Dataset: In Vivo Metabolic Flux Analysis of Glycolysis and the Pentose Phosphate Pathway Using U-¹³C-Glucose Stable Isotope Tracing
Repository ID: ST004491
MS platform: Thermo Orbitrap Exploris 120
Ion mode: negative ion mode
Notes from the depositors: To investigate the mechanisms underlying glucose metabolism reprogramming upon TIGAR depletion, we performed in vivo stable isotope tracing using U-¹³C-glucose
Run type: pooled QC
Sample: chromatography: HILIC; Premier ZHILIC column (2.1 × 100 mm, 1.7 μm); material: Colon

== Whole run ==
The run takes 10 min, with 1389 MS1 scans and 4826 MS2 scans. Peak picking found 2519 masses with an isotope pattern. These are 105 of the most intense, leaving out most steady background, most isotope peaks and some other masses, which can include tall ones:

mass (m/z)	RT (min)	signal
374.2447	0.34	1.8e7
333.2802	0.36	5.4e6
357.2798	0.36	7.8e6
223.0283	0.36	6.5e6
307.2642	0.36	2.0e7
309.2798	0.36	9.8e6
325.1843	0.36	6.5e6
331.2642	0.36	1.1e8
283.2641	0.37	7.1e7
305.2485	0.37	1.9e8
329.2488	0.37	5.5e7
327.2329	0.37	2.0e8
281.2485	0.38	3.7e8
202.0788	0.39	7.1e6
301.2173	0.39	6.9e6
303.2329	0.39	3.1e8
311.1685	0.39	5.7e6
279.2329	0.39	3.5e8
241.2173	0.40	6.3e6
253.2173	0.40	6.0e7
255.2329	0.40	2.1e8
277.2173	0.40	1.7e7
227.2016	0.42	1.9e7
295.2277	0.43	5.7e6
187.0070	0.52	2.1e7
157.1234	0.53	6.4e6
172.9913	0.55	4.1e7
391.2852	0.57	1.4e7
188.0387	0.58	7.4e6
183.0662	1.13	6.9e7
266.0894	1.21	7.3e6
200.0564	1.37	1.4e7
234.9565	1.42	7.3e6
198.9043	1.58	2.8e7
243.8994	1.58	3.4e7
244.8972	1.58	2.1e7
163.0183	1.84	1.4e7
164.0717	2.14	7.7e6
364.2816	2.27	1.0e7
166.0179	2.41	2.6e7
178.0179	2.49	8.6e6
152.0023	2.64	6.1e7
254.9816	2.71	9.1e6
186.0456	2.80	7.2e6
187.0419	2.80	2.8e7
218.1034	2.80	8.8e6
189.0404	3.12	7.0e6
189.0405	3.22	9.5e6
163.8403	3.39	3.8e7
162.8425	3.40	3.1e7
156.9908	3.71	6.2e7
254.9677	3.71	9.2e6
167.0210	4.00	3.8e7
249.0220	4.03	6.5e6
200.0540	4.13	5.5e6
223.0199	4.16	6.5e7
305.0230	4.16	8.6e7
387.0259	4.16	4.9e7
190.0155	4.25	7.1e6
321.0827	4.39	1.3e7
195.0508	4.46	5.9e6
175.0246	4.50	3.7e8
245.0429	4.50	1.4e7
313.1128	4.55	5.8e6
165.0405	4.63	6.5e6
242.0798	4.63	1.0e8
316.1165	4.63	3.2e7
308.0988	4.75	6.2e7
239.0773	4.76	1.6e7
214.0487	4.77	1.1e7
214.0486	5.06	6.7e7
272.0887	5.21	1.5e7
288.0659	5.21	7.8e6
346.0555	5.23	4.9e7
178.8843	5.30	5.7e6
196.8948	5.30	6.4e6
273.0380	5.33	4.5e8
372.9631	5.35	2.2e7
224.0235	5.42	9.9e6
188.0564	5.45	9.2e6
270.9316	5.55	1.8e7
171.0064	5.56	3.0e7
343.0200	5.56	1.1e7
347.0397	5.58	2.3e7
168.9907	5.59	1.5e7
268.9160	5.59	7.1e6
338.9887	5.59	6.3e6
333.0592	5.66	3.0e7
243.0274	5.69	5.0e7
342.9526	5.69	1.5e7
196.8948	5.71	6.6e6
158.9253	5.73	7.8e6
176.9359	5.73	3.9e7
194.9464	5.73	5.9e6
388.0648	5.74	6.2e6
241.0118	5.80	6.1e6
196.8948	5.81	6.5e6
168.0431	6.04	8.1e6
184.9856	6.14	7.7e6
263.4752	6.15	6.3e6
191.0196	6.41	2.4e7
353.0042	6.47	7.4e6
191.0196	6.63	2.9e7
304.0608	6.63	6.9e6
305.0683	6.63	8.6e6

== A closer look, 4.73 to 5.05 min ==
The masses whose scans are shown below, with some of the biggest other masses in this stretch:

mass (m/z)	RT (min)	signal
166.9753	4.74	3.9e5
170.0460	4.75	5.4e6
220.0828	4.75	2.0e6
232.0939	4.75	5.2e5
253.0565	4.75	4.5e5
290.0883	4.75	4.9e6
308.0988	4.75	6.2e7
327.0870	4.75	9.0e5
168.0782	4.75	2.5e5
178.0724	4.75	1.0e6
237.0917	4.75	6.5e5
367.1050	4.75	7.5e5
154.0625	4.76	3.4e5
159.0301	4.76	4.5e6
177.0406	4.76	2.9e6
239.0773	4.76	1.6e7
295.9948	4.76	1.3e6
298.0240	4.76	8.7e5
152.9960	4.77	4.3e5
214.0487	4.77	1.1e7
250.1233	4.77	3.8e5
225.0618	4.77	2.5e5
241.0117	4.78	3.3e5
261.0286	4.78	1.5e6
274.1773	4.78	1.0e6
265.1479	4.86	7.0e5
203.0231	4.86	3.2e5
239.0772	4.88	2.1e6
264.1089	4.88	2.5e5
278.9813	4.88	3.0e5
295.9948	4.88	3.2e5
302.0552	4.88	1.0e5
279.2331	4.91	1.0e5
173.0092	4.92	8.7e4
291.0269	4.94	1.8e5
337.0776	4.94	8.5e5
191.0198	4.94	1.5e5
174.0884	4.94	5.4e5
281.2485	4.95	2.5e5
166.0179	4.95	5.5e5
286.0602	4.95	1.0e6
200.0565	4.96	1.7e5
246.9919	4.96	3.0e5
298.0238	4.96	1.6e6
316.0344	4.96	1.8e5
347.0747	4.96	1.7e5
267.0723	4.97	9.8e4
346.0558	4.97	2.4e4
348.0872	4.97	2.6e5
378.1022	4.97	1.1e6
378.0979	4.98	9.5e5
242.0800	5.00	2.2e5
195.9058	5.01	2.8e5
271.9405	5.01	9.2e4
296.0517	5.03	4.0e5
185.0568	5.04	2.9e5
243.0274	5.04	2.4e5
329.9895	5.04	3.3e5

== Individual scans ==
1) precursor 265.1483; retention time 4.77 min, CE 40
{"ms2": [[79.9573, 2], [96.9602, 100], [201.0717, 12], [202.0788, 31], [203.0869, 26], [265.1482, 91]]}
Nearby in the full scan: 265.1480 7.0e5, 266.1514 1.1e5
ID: [M-H]- of C12H26O4S; probably Dodecyl sulfate, CCCCCCCCCCCCOS(=O)(=O)O or a near isomer. Likely class: Organic sulfuric acids and derivatives.
Annotated peaks: 265.1482 = precursor; 96.9602 = HO4S- loss of C12H24

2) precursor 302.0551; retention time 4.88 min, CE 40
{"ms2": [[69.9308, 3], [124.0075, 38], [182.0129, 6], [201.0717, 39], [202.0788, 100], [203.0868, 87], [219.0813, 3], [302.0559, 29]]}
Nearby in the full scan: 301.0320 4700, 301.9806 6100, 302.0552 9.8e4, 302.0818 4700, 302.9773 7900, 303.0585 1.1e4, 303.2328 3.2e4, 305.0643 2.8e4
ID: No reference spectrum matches. Candidate ion formulas, none certain: C17H11ClF2N-, score 0.66. If right, neutral C17H12ClF2N, [M-H]-.

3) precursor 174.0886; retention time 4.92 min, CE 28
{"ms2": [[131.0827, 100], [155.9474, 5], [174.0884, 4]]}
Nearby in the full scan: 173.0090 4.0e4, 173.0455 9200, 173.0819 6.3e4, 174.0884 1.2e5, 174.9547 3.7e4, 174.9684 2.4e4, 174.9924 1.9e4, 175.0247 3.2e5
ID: Likely formula C6H13N3O3 ([M-H]-, ion C6H12N3O3-).
Annotated peaks: 174.0884 = precursor; 131.0827 = C5H11N2O2- loss of HNCO
Candidates for C6H13N3O3 [M-H]-, with the chance of each: Citrulline, NC(=O)NCCCC(N)C(=O)O: 0.16; 5-amino-2-(carbamoylamino)pentanoic acid, NCCCC(NC(N)=O)C(=O)O: 0.04; none of these: 0.80

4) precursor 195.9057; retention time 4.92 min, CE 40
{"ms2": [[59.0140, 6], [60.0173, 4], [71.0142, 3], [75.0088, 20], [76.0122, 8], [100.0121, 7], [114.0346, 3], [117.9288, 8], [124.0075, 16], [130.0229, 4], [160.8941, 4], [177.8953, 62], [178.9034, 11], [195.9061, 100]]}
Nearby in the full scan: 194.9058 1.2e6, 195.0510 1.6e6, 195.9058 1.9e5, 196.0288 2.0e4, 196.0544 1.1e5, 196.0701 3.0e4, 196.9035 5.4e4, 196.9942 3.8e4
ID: Reads as inorganic or metal-containing ion.

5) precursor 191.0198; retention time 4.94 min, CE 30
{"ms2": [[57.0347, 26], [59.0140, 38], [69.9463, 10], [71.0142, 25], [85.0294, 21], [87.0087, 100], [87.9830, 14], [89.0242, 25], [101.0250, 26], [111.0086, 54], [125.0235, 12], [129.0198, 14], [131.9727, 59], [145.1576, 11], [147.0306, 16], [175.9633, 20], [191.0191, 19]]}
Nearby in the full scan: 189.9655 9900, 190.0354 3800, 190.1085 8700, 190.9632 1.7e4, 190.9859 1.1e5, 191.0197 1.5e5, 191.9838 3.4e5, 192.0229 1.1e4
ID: Tentatively Citric acid, O=C(O)CC(O)(CC(=O)O)C(=O)O or a related isomer (C6H8O7, [M-H]-). Likely class: Carboxylic acids and derivatives.
Annotated peaks: 191.0191 = precursor; 147.0306 = C5H7O5- loss of CO2; 129.0198 = C5H5O4- loss of CH2O3; 111.0086 = C5H3O3- loss of CH4O4; 101.0250 = C4H5O3- loss of C2H2O4; 89.0242 = C3H5O3- loss of C3H2O4; 87.0087 = C3H3O3- loss of C3H4O4; 85.0294 = C4H5O2- loss of C2H2O5; 71.0142 = C3H3O2- loss of C3H4O5; 59.0140 = C2H3O2- loss of C4H4O5; 57.0347 = C3H5O- loss of C3H2O6
Candidates for C6H8O7 [M-H]-, with the chance of each: Citric acid, O=C(O)CC(O)(CC(=O)O)C(=O)O: 0.32; 2-(1-hydroperoxyethenyl)-2-hydroxybutanedioic acid, C=C(OO)C(O)(CC(=O)O)C(=O)O: 0.07; 2-[(3R)-3,5,5-trihydroxy-2-oxooxolan-3-yl]acetic acid, O=C(O)CC1(O)CC(O)(O)OC1=O: 0.05; 2-(dioxiran-3-ylmethyl)-2-hydroxybutanedioic acid, O=C(O)CC(O)(CC1OO1)C(=O)O: 0.04; none of these: 0.52

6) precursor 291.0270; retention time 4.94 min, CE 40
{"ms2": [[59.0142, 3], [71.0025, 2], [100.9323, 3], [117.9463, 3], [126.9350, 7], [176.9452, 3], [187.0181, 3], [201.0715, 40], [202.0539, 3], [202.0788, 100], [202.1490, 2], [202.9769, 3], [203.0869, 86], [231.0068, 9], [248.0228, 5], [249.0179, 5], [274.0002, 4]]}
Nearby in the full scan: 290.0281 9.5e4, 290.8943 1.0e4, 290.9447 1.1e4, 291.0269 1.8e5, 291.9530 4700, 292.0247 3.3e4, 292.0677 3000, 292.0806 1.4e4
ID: Tentative composition C7H10F3N2O5S-. Another ion of the same compound would help confirm this. Much of the strong signal is not assigned to this ion.

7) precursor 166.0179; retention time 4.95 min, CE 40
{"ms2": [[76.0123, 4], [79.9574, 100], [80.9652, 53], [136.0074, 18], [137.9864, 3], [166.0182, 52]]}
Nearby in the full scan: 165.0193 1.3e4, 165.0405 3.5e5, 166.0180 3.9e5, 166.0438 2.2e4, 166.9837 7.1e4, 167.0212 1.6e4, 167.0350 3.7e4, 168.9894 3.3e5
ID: The ion is C4H8NO4S-.
Annotated peaks: 166.0182 = precursor; 136.0074 = C3H6NO3S- loss of CH2O; 80.9652 = HO3S- loss of C4H7NO

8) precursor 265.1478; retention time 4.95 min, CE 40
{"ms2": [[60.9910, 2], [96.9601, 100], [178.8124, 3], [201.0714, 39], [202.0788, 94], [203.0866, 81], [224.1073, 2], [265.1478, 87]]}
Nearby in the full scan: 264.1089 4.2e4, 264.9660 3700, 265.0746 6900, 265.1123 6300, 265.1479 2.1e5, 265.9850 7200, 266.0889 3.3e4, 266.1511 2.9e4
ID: [M-H]- of C12H26O4S; probably Dodecyl sulfate, CCCCCCCCCCCCOS(=O)(=O)O or a near isomer. Much of the strong signal is not assigned to this ion.

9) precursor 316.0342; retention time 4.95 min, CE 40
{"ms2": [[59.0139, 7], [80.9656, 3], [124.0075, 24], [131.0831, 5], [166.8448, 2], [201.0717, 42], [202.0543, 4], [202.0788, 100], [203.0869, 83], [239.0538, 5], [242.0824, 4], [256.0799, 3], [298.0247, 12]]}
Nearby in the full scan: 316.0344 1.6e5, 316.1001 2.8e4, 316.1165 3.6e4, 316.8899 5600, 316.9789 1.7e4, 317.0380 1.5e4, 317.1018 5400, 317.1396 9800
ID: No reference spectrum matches. Candidate ion formulas, none certain: C16H15BrNO-, score 0.88. If right, neutral C16H16BrNO, [M-H]-. Losses from the precursor: H2O to 298.0247.

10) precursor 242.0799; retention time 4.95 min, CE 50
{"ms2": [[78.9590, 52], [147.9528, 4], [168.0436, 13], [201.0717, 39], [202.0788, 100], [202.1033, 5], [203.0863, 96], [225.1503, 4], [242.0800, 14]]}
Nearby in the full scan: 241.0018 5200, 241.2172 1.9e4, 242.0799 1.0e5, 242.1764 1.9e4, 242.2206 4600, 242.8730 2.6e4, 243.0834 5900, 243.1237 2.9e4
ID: The ion is C7H17NO6P-. A better scan would help confirm this. Much of the strong signal is not assigned to this ion.

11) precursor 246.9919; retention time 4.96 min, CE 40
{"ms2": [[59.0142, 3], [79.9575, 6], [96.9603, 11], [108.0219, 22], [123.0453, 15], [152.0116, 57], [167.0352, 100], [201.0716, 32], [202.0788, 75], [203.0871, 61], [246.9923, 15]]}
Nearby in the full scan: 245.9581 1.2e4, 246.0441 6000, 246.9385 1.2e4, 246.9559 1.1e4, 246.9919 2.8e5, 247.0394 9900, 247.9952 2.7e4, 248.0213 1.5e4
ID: Likely formula C8H8O7S ([M-H]-, ion C8H7O7S-).
Annotated peaks: 246.9923 = precursor; 167.0352 = C8H7O4- loss of SO3; 152.0116 = C7H4O4-•; 123.0453 = C7H7O2- loss of CO5S; 108.0219 = C6H4O2-•; 96.9603 = HO4S- loss of C8H6O3
Candidates for C8H8O7S [M-H]-, with the chance of each: 4-methoxy-3-(sulfooxy)benzoic acid, COc1ccc(C(=O)O)cc1OS(=O)(=O)O: 0.06; vanillic acid sulfateacid lactone, COc1cc(C(=O)O)ccc1OS(=O)(=O)O: 0.05; none of these: 0.89

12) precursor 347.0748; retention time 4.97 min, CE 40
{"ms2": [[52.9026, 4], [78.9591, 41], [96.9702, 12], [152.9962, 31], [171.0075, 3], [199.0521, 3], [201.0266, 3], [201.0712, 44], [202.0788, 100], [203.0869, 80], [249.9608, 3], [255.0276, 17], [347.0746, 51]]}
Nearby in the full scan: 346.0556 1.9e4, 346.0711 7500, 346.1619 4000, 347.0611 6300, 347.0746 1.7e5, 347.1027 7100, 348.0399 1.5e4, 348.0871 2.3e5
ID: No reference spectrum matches. Candidate ion formulas, none certain: C21H15O3S-, score 0.39.

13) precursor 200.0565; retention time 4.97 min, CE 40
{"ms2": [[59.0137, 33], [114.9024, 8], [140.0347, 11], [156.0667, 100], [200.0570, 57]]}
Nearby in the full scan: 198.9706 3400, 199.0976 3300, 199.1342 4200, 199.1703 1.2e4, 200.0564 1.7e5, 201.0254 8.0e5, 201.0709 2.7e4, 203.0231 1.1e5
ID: The ion is C8H10NO5-. Likely class: Carboxylic acids and derivatives.
Annotated peaks: 200.0570 = precursor; 156.0667 = C7H10NO3- loss of CO2; 140.0347 = C6H6NO3- loss of C2H4O2; 59.0137 = C2H3O2- loss of C6H7NO3

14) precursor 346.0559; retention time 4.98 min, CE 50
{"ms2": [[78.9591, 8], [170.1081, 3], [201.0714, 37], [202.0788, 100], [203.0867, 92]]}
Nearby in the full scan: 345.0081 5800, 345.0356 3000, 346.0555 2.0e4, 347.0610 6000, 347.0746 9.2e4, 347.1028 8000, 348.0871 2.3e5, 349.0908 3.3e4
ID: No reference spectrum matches. Candidate ion formulas, none certain: C16H11F2N3O2P-, score 0.25.

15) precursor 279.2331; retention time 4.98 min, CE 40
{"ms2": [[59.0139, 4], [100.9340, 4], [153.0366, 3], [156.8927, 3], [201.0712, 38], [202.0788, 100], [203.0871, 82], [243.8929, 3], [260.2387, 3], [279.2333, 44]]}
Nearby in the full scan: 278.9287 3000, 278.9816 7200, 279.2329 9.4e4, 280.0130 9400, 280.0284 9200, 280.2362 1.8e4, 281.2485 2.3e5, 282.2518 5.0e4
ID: Tentative composition C18H31O2-. Much of the strong signal is not assigned to this ion.

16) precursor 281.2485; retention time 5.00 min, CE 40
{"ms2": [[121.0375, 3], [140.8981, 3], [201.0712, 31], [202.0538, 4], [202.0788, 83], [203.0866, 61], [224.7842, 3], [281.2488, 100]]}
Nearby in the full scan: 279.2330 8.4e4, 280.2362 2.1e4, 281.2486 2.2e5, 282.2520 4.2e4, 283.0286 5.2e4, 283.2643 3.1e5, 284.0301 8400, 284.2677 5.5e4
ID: The ion is C18H33O2-. Much of the strong signal is not assigned to this ion.

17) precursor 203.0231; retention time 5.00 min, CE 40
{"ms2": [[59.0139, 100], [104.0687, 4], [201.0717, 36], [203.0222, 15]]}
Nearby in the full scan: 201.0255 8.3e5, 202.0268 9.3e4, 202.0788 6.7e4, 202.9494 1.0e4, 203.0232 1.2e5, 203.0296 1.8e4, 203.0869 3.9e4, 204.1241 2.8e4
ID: Tentative composition C7H8ClN2O3-. Another ion of the same compound would help confirm this.
Annotated peaks: 203.0222 = precursor; 59.0139 = C2H3O2- loss of C5H5ClN2O

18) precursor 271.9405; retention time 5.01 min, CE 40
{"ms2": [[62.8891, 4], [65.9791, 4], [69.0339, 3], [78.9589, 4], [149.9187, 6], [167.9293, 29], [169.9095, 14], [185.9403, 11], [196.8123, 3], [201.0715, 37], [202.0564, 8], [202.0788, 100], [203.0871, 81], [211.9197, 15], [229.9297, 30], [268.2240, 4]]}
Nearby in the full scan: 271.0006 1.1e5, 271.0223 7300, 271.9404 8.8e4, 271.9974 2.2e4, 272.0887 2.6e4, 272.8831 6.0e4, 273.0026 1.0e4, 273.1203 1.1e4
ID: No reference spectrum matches. Formula: undetermined. Losses from the precursor: C2H2O to 229.9297, C2H4O2 to 211.9197, C3H2O3 to 185.9403.

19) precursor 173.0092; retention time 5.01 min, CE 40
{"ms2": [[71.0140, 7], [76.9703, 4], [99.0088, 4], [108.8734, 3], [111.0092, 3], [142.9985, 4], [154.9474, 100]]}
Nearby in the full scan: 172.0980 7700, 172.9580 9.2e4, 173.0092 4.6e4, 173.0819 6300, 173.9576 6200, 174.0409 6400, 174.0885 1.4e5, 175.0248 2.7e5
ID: The ion is C6H5O6-. A better scan would help confirm this. Much of the strong signal is not assigned to this ion. The spectrum may be mixed.

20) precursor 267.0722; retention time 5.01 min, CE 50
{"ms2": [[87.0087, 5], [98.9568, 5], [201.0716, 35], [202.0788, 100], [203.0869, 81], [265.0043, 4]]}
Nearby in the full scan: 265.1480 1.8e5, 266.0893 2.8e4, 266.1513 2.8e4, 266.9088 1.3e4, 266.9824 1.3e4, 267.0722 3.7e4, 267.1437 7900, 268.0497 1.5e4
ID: The ion is C9H15O9-. A better scan would help confirm this. Much of the strong signal is not assigned to this ion. The spectrum may be mixed.

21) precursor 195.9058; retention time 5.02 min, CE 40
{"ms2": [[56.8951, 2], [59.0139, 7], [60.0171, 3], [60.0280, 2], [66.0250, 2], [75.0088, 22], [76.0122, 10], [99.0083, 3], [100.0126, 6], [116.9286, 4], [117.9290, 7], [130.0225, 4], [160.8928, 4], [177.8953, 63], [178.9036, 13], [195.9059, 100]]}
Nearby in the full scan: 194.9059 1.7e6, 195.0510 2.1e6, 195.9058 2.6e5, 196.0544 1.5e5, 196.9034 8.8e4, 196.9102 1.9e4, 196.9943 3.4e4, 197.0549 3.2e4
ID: Reads as inorganic or metal-containing ion.

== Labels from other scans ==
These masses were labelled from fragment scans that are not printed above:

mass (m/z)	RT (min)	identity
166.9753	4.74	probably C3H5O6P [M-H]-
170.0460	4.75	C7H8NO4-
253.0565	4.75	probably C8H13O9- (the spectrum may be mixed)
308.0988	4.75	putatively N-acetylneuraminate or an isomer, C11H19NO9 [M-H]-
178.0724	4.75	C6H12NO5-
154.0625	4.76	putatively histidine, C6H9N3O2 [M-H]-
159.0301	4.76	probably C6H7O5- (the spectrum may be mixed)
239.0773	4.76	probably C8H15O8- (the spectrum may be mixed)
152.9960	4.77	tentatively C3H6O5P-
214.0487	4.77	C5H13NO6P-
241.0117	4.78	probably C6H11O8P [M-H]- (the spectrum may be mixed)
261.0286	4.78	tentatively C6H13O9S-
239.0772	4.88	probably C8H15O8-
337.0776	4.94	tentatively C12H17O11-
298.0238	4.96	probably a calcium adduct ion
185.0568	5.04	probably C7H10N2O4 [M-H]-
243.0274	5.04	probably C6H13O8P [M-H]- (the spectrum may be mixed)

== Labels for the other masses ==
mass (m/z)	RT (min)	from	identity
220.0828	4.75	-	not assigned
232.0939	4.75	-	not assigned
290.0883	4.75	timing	probably [M-H-H2O]- of the molecule that gives 308.0988 (putatively N-acetylneuraminate or an isomer)
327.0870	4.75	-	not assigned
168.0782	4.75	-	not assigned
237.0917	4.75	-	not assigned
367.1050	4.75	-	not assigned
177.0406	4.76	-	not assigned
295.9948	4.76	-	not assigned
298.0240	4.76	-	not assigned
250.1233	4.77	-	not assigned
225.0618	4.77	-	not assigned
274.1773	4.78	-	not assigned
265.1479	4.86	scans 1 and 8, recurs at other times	likely Dodecyl sulfate or an isomer, C12H26O4S [M-H]-, usually a lab contaminant (perhaps background, or a peak's tail)
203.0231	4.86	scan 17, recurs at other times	tentatively C7H8ClN2O3- (perhaps background, or a peak's tail)
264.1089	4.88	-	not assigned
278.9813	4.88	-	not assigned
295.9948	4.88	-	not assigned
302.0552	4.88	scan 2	not assigned
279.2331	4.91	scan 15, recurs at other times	tentatively C18H31O2- (the spectrum may be mixed) (perhaps background, or a peak's tail)
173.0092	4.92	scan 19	probably C6H5O6- (the spectrum may be mixed)
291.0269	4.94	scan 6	tentatively C7H10F3N2O5S- (the spectrum may be mixed)
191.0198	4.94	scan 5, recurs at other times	tentatively Citric acid or an isomer, C6H8O7 [M-H]- (perhaps background, or a peak's tail)
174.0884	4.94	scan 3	probably C6H13N3O3 [M-H]-
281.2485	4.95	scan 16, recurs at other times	probably C18H33O2- (the spectrum may be mixed) (perhaps background, or a peak's tail)
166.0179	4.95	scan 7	C4H8NO4S-
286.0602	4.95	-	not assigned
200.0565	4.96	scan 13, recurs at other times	C8H10NO5- (perhaps background, or a peak's tail)
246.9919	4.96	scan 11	probably C8H8O7S [M-H]-
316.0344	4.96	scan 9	not assigned
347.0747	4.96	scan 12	not assigned
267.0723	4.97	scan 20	probably C9H15O9- (the spectrum may be mixed)
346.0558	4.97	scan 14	not assigned
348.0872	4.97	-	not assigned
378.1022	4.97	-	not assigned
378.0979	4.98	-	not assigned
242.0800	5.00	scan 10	probably C7H17NO6P- (the spectrum may be mixed)
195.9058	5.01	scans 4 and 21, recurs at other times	probably an inorganic or metal-containing ion (perhaps background, or a peak's tail)
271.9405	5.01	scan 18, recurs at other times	not assigned (perhaps background, or a peak's tail)
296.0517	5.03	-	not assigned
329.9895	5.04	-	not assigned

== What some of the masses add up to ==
- At 4.75 min, 2 masses probably come from one molecule, putatively N-acetylneuraminate or an isomer (C11H19NO9): 308.0988 [M-H]- and 290.0883 [M-H-H2O]-.